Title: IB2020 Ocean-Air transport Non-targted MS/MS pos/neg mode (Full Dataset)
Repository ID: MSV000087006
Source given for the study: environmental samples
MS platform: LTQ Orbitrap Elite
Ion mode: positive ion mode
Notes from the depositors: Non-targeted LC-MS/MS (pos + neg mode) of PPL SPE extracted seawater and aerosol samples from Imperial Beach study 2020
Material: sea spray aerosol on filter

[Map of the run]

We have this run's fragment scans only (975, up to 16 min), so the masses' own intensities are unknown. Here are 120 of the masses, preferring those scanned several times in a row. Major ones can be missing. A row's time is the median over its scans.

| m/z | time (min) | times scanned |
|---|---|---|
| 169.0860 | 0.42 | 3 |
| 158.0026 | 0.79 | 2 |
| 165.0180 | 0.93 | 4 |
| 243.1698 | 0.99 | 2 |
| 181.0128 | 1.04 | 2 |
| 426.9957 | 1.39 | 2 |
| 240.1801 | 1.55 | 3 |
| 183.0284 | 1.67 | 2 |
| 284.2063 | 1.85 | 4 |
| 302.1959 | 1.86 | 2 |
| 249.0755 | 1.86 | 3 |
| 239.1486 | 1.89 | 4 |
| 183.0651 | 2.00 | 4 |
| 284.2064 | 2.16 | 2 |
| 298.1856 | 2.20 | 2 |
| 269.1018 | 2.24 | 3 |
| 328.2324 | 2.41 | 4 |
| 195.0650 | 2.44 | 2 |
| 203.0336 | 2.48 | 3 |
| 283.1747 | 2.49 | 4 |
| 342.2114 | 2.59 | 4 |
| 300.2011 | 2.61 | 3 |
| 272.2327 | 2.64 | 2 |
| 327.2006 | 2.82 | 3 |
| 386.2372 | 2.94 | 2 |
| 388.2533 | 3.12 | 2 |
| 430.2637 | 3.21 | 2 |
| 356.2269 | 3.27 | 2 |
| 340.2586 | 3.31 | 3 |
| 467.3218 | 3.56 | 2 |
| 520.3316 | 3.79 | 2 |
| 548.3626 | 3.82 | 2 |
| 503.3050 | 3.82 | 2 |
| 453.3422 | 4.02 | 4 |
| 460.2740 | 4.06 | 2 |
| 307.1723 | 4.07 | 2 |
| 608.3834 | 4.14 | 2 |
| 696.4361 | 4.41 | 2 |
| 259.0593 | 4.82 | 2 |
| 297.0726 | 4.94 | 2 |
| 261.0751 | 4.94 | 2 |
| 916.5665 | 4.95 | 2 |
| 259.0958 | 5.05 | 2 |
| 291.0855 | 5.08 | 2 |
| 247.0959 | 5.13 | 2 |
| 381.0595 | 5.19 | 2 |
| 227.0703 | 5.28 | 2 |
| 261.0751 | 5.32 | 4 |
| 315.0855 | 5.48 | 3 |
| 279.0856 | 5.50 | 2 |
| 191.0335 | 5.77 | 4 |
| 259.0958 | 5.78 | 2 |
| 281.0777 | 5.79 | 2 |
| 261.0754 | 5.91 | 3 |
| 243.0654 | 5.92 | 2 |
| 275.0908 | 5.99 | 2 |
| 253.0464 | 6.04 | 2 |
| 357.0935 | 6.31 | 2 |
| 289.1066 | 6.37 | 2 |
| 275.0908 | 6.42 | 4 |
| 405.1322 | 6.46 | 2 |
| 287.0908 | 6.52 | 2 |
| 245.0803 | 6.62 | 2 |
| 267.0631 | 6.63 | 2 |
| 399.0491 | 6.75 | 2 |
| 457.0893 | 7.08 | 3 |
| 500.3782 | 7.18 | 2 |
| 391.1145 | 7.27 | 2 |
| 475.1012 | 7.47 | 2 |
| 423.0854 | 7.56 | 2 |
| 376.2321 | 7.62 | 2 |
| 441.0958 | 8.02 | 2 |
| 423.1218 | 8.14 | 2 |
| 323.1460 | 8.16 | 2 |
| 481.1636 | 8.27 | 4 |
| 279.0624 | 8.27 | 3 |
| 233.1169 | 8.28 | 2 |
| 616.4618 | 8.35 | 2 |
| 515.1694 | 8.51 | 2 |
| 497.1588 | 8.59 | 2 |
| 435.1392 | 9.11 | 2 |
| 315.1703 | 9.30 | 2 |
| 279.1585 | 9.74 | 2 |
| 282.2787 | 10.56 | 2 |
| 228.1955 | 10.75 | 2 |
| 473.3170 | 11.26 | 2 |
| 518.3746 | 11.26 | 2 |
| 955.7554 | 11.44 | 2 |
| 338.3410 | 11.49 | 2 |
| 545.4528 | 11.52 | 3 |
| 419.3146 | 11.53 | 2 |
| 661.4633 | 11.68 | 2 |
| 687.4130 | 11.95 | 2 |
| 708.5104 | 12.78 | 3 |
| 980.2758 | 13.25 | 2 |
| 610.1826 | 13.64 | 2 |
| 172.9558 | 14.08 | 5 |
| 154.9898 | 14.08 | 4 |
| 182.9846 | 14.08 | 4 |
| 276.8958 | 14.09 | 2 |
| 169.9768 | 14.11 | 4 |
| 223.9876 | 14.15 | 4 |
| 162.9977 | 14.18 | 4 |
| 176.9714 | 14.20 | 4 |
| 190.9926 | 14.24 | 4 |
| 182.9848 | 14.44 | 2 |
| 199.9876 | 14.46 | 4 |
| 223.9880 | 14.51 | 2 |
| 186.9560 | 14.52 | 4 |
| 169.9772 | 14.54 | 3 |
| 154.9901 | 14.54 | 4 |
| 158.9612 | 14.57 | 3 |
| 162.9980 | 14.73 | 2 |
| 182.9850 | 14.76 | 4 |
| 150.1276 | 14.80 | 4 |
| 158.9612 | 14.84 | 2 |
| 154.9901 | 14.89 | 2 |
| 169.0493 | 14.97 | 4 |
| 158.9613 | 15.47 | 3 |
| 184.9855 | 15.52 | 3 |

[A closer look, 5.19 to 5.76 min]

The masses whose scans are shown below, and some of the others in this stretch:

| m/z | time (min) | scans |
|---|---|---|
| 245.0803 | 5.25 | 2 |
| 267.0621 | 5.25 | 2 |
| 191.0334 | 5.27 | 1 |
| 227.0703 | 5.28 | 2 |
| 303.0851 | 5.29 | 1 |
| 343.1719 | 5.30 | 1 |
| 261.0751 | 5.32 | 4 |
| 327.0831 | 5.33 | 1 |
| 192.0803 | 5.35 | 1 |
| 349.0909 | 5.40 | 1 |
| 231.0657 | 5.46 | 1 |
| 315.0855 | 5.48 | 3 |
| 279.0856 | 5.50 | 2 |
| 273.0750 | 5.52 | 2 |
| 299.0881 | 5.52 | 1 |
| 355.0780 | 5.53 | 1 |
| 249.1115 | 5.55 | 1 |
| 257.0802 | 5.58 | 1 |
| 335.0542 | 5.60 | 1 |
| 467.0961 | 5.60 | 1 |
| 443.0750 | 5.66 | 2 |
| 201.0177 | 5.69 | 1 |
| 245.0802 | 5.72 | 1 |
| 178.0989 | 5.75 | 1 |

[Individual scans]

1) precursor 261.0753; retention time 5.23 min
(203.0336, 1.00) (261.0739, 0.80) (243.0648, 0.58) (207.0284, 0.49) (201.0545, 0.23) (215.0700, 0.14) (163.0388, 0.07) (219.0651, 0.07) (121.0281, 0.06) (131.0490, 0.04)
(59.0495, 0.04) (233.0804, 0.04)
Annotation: The ion is C14H13O5+.
Annotated peaks:
- m/z 261.0739 precursor
- m/z 243.0648 C14H11O4+ loss of H2O
- m/z 219.0651 C12H11O4+ loss of C2H2O
- m/z 215.0700 C13H11O3+ loss of CH2O2
- m/z 207.0284 C10H7O5+ loss of C4H6
- m/z 203.0336 C11H7O4+ loss of C3H6O
- m/z 201.0545 C12H9O3+ loss of C2H4O2
- m/z 163.0388 C9H7O3+ loss of C5H6O2
- m/z 131.0490 C9H7O+
- m/z 121.0281 C7H5O2+

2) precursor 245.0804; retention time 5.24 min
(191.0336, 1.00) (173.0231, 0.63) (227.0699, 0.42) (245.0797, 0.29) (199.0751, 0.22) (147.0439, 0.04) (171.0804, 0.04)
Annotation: The ion is C14H13O4+.
Annotated peaks:
- m/z 245.0797 precursor
- m/z 227.0699 C14H11O3+ loss of H2O
- m/z 199.0751 C13H11O2+ loss of CH2O2
- m/z 191.0336 C10H7O4+ loss of C4H6
- m/z 171.0804 C12H11O+ loss of C2H2O3
- m/z 147.0439 C9H7O2+ loss of C5H6O2

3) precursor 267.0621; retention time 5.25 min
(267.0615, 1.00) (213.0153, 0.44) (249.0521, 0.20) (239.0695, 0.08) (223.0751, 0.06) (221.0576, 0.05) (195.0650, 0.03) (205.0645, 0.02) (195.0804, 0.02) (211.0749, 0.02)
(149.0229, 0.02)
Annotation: The ion is C14H12NaO4+. This ion alone may not settle the call.
Annotated peaks:
- m/z 267.0615 precursor
- m/z 249.0521 C14H10NaO3+ loss of H2O
- m/z 213.0153 C10H6NaO4+ loss of C4H6
- m/z 195.0650 C10H11O4+ loss of C4HNa

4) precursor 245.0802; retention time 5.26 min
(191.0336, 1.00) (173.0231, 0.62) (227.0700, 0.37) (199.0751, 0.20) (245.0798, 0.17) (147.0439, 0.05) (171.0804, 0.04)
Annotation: The ion is C14H13O4+.
Annotated peaks:
- m/z 245.0798 precursor
- m/z 227.0700 C14H11O3+ loss of H2O
- m/z 199.0751 C13H11O2+ loss of CH2O2
- m/z 191.0336 C10H7O4+ loss of C4H6
- m/z 147.0439 C9H7O2+ loss of C5H6O2

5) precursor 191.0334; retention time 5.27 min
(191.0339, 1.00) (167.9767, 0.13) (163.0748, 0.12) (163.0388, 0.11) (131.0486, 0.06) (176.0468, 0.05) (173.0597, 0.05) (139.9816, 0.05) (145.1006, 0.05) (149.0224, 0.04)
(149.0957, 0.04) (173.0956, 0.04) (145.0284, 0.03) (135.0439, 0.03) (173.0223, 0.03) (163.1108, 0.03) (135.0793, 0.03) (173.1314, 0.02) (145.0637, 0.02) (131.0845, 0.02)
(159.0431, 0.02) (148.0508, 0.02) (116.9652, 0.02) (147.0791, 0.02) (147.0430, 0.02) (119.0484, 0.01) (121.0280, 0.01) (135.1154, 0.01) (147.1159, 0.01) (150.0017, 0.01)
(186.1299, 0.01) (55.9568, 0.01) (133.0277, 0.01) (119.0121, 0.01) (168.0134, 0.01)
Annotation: C10H7O4+; most likely C10H6O4 as [M+H]+. No structure assigned.

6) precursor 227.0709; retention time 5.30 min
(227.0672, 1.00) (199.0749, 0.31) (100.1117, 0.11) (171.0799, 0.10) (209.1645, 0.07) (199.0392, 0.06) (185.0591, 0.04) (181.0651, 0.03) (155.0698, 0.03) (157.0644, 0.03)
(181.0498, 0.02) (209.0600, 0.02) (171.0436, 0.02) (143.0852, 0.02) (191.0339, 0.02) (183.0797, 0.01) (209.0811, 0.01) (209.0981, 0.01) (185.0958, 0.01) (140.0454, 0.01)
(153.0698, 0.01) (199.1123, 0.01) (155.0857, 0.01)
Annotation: Precursor loses CO to 199.0749, C2H4 to 199.0392, C2H2O to 185.0591, CH2O2 to 181.0651.

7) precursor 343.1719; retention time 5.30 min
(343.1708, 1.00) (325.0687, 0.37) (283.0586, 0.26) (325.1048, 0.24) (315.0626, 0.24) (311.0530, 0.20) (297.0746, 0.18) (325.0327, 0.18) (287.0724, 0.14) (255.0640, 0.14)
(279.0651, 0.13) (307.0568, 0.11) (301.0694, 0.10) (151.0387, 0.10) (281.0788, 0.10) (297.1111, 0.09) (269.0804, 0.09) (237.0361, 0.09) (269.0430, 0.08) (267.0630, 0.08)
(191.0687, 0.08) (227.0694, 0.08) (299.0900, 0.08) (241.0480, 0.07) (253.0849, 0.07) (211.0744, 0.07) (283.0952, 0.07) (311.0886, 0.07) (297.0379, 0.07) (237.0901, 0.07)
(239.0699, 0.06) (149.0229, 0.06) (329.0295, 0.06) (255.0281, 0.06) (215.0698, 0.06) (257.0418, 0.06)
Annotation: Ion formula probably C15H28NaO7+. A better scan would help confirm this.

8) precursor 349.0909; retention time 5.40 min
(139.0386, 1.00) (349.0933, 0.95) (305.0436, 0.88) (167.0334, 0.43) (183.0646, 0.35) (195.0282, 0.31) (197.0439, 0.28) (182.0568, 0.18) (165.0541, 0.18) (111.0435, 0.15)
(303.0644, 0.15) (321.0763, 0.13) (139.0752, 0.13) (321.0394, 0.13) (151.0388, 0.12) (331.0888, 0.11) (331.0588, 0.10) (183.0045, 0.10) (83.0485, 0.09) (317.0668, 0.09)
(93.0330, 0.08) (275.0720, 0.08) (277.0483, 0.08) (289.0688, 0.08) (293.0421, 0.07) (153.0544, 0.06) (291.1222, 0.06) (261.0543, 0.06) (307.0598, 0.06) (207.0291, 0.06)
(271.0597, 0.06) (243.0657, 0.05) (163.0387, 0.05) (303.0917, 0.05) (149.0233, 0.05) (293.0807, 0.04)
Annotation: Fragments with one fitting formula: 153.0544 C8H9O3+, 139.0752 C8H11O2+, 139.0386 C7H7O3+, 111.0435 C6H7O2+, 93.0330 C6H5O+, 83.0485 C5H7O+.

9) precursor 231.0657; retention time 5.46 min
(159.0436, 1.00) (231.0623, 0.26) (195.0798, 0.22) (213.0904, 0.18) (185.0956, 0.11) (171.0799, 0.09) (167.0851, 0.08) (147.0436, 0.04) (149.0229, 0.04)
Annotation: Probably not a sample metabolite as such: calcium adduct ion, CaC10H16O2Na+.

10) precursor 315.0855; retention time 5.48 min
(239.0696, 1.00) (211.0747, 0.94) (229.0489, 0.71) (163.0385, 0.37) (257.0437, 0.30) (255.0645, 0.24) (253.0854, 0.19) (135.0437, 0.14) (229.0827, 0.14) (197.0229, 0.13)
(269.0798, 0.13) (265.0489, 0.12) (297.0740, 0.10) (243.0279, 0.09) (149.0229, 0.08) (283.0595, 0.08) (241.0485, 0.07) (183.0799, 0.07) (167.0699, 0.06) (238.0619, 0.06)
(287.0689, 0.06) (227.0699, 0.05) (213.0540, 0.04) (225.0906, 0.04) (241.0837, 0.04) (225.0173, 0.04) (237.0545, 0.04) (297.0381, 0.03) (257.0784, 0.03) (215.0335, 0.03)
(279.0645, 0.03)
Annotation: The ion is C17H15O6+.
Annotated peaks:
- m/z 297.0740 C17H13O5+ loss of H2O
- m/z 283.0595 C16H11O5+ loss of CH4O
- m/z 269.0798 C16H13O4+ loss of CH2O2
- m/z 265.0489 C16H9O4+
- m/z 257.0437 C14H9O5+ loss of C3H6O
- m/z 255.0645 C15H11O4+ loss of C2H4O2
- m/z 253.0854 C16H13O3+ loss of CH2O3
- m/z 243.0279 C13H7O5+ loss of C4H8O
- m/z 241.0485 C14H9O4+ loss of C3H6O2
- m/z 239.0696 C15H11O3+ loss of C2H4O3
- m/z 229.0489 C13H9O4+ loss of C4H6O2
- m/z 227.0699 C14H11O3+ loss of C3H4O3
- m/z 225.0906 C15H13O2+ loss of C2H2O4
- m/z 213.0540 C13H9O3+
- m/z 211.0747 C14H11O2+
- m/z 183.0799 C13H11O+
- m/z 167.0699 C9H11O3+
- m/z 163.0385 C9H7O3+
- m/z 149.0229 C8H5O3+
- m/z 135.0437 C8H7O2+

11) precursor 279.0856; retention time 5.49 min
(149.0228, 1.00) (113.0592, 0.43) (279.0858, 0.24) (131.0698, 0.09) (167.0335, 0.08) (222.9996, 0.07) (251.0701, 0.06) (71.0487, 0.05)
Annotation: The ion is C14H15O6+.
Annotated peaks:
- m/z 279.0858 precursor
- m/z 167.0335 C8H7O4+
- m/z 149.0228 C8H5O3+
- m/z 131.0698 C6H11O3+
- m/z 113.0592 C6H9O2+
- m/z 71.0487 C4H7O+

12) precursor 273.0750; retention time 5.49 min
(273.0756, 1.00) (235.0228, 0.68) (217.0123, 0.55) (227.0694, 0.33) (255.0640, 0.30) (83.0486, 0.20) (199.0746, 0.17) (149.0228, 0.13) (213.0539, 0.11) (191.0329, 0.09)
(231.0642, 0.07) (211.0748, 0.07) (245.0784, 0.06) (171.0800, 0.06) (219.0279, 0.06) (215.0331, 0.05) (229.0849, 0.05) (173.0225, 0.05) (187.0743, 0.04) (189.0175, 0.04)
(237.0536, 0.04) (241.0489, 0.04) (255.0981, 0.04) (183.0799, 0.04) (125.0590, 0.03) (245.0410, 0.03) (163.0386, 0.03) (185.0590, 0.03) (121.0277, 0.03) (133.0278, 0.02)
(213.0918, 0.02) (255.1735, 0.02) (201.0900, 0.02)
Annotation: The ion is C15H13O5+.
Annotated peaks:
- m/z 273.0756 precursor
- m/z 255.0640 C15H11O4+ loss of H2O
- m/z 241.0489 C14H9O4+ loss of CH4O
- m/z 237.0536 C15H9O3+ loss of 2 H2O
- m/z 231.0642 C13H11O4+ loss of C2H2O
- m/z 229.0849 C14H13O3+ loss of CO2
- m/z 227.0694 C14H11O3+ loss of CH2O2
- m/z 219.0279 C11H7O5+ loss of C4H6
- m/z 215.0331 C12H7O4+ loss of C3H6O
- m/z 213.0539 C13H9O3+ loss of C2H4O2
- m/z 211.0748 C14H11O2+ loss of CH2O3
- m/z 199.0746 C13H11O2+ loss of C2H2O3
- m/z 191.0329 C10H7O4+ loss of C5H6O
- m/z 187.0743 C12H11O2+ loss of C3H2O3
- m/z 185.0590 C12H9O2+ loss of C3H4O3
- m/z 183.0799 C13H11O+ loss of C2H2O4
- m/z 171.0800 C12H11O+
- m/z 163.0386 C9H7O3+
- m/z 149.0228 C8H5O3+
- m/z 125.0590 C7H9O2+
- m/z 83.0486 C5H7O+

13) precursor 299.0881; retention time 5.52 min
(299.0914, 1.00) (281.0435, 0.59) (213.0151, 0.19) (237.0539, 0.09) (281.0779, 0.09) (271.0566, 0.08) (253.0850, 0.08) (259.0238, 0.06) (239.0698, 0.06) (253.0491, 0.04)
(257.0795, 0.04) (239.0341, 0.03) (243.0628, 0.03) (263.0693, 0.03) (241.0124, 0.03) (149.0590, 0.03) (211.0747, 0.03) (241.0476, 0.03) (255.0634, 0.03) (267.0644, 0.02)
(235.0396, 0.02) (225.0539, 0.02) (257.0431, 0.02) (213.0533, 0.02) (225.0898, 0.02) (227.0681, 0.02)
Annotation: Precursor loses H2O to 281.0779, C2H4 to 271.0566.

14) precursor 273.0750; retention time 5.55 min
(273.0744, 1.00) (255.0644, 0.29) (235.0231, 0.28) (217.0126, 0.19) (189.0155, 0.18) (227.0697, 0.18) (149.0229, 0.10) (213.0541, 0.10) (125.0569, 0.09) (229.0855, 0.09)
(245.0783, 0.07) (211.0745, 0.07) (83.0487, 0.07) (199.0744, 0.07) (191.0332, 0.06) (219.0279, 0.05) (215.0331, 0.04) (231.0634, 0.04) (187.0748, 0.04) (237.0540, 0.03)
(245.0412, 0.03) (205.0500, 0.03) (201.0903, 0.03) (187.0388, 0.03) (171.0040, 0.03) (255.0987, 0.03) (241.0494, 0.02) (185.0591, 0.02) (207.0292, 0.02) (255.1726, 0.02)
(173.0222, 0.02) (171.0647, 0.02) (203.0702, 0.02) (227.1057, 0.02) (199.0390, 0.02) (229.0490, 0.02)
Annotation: C15H13O5+; most likely C15H12O5 as [M+H]+. No structure assigned.
Ranked candidates for C15H12O5 [M+H]+:
- CC1(C)CC(=O)C2=C(O1)C(=O)c1c(O)cccc1C2=O (in silico) 0.19
- CC1(C)OC2=C(C(=O)c3c(O)cccc3C2=O)C2OC21 0.07
- none of these 0.74
Annotated peaks:
- m/z 273.0744 precursor
- m/z 255.0644 C15H11O4+ loss of H2O
- m/z 241.0494 C14H9O4+ loss of CH4O
- m/z 237.0540 C15H9O3+ loss of 2 H2O
- m/z 231.0634 C13H11O4+ loss of C2H2O
- m/z 229.0855 C14H13O3+ loss of CO2
- m/z 229.0490 C13H9O4+ loss of C2H4O
- m/z 227.0697 C14H11O3+ loss of CH2O2
- m/z 219.0279 C11H7O5+ loss of C4H6
- m/z 215.0331 C12H7O4+ loss of C3H6O
- m/z 213.0541 C13H9O3+ loss of C2H4O2
- m/z 211.0745 C14H11O2+ loss of CH2O3
- m/z 203.0702 C12H11O3+ loss of C3H2O2
- m/z 201.0903 C13H13O2+ loss of C2O3
- m/z 199.0744 C13H11O2+ loss of C2H2O3
- m/z 199.0390 C12H7O3+ loss of C3H6O2
- m/z 191.0332 C10H7O4+ loss of C5H6O
- m/z 187.0748 C12H11O2+ loss of C3H2O3
- m/z 187.0388 C11H7O3+ loss of C4H6O2
- m/z 185.0591 C12H9O2+ loss of C3H4O3
- m/z 149.0229 C8H5O3+
- m/z 83.0487 C5H7O+

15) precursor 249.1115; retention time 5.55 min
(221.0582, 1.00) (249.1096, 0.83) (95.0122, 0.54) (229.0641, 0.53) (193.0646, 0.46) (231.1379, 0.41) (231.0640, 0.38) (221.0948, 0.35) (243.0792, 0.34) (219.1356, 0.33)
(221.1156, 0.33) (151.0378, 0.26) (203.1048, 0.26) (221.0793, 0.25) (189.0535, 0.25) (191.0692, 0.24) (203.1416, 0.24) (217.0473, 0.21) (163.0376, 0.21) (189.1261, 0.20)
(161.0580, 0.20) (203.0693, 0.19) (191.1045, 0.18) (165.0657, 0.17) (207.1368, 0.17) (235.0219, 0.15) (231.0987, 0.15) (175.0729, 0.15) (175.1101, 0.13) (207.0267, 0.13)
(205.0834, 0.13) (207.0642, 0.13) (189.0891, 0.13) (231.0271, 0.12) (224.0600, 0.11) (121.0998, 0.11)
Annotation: Ion formula probably C14H17O4+.

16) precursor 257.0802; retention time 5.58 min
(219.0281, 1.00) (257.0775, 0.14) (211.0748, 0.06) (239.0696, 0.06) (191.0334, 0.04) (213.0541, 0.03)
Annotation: Ion formula probably C15H13O4+. Much of the strong signal is not assigned to this ion.

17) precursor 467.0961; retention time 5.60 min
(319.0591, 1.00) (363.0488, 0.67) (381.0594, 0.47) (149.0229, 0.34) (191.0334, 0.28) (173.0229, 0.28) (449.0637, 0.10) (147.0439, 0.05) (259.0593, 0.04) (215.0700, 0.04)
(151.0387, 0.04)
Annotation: Ion formula probably C24H19O10+.
Annotated peaks:
- m/z 381.0594 C20H13O8+ loss of C4H6O2
- m/z 363.0488 C20H11O7+
- m/z 319.0591 C19H11O5+
- m/z 259.0593 C14H11O5+
- m/z 215.0700 C13H11O3+
- m/z 191.0334 C10H7O4+
- m/z 149.0229 C8H5O3+
- m/z 147.0439 C9H7O2+

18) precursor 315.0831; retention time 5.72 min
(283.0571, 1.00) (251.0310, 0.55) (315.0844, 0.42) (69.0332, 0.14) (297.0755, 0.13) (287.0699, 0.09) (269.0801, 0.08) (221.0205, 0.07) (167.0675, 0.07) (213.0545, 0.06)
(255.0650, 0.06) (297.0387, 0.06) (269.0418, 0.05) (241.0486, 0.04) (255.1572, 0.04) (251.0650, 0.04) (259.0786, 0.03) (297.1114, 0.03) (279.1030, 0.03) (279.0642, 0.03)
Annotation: C15H16NaO6+; most likely C15H16O6 as [M+Na]+. No structure assigned.
Annotated peaks:
- m/z 315.0844 precursor
- m/z 283.0571 C14H12NaO5+ loss of CH4O
- m/z 269.0418 C13H10NaO5+ loss of C2H6O
- m/z 255.0650 C15H11O4+
- m/z 241.0486 C14H9O4+
- m/z 213.0545 C13H9O3+
- m/z 167.0675 C7H12NaO3+
- m/z 69.0332 C4H5O+

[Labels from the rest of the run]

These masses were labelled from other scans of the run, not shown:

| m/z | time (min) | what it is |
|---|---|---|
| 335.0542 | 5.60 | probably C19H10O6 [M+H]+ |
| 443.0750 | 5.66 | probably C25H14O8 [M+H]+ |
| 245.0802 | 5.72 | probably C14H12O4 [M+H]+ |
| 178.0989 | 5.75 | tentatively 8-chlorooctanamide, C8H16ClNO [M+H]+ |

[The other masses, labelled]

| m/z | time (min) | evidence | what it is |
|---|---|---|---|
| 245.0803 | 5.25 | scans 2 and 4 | C14H13O4+ |
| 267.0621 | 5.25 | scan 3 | probably C14H12NaO4+ |
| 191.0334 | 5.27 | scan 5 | probably C10H6O4 [M+H]+ |
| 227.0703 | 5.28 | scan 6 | unassigned |
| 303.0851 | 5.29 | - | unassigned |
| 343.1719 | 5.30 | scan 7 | tentatively C15H28NaO7+ |
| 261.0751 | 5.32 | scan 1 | C14H13O5+ |
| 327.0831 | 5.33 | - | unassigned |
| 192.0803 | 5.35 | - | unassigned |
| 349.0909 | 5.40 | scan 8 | unassigned |
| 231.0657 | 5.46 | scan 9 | probably a calcium adduct ion |
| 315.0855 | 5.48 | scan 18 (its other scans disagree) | probably C15H16O6 [M+Na]+ |
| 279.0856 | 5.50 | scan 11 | C14H15O6+ |
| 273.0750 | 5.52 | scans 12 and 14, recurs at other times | probably C15H12O5 [M+H]+ (perhaps background, or a peak's tail) |
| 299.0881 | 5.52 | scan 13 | unassigned |
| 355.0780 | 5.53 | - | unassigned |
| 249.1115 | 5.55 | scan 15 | tentatively C14H17O4+ |
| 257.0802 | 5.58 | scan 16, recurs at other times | tentatively C15H13O4+ (the spectrum may be mixed) (perhaps background, or a peak's tail) |
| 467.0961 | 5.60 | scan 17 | tentatively C24H19O10+ |
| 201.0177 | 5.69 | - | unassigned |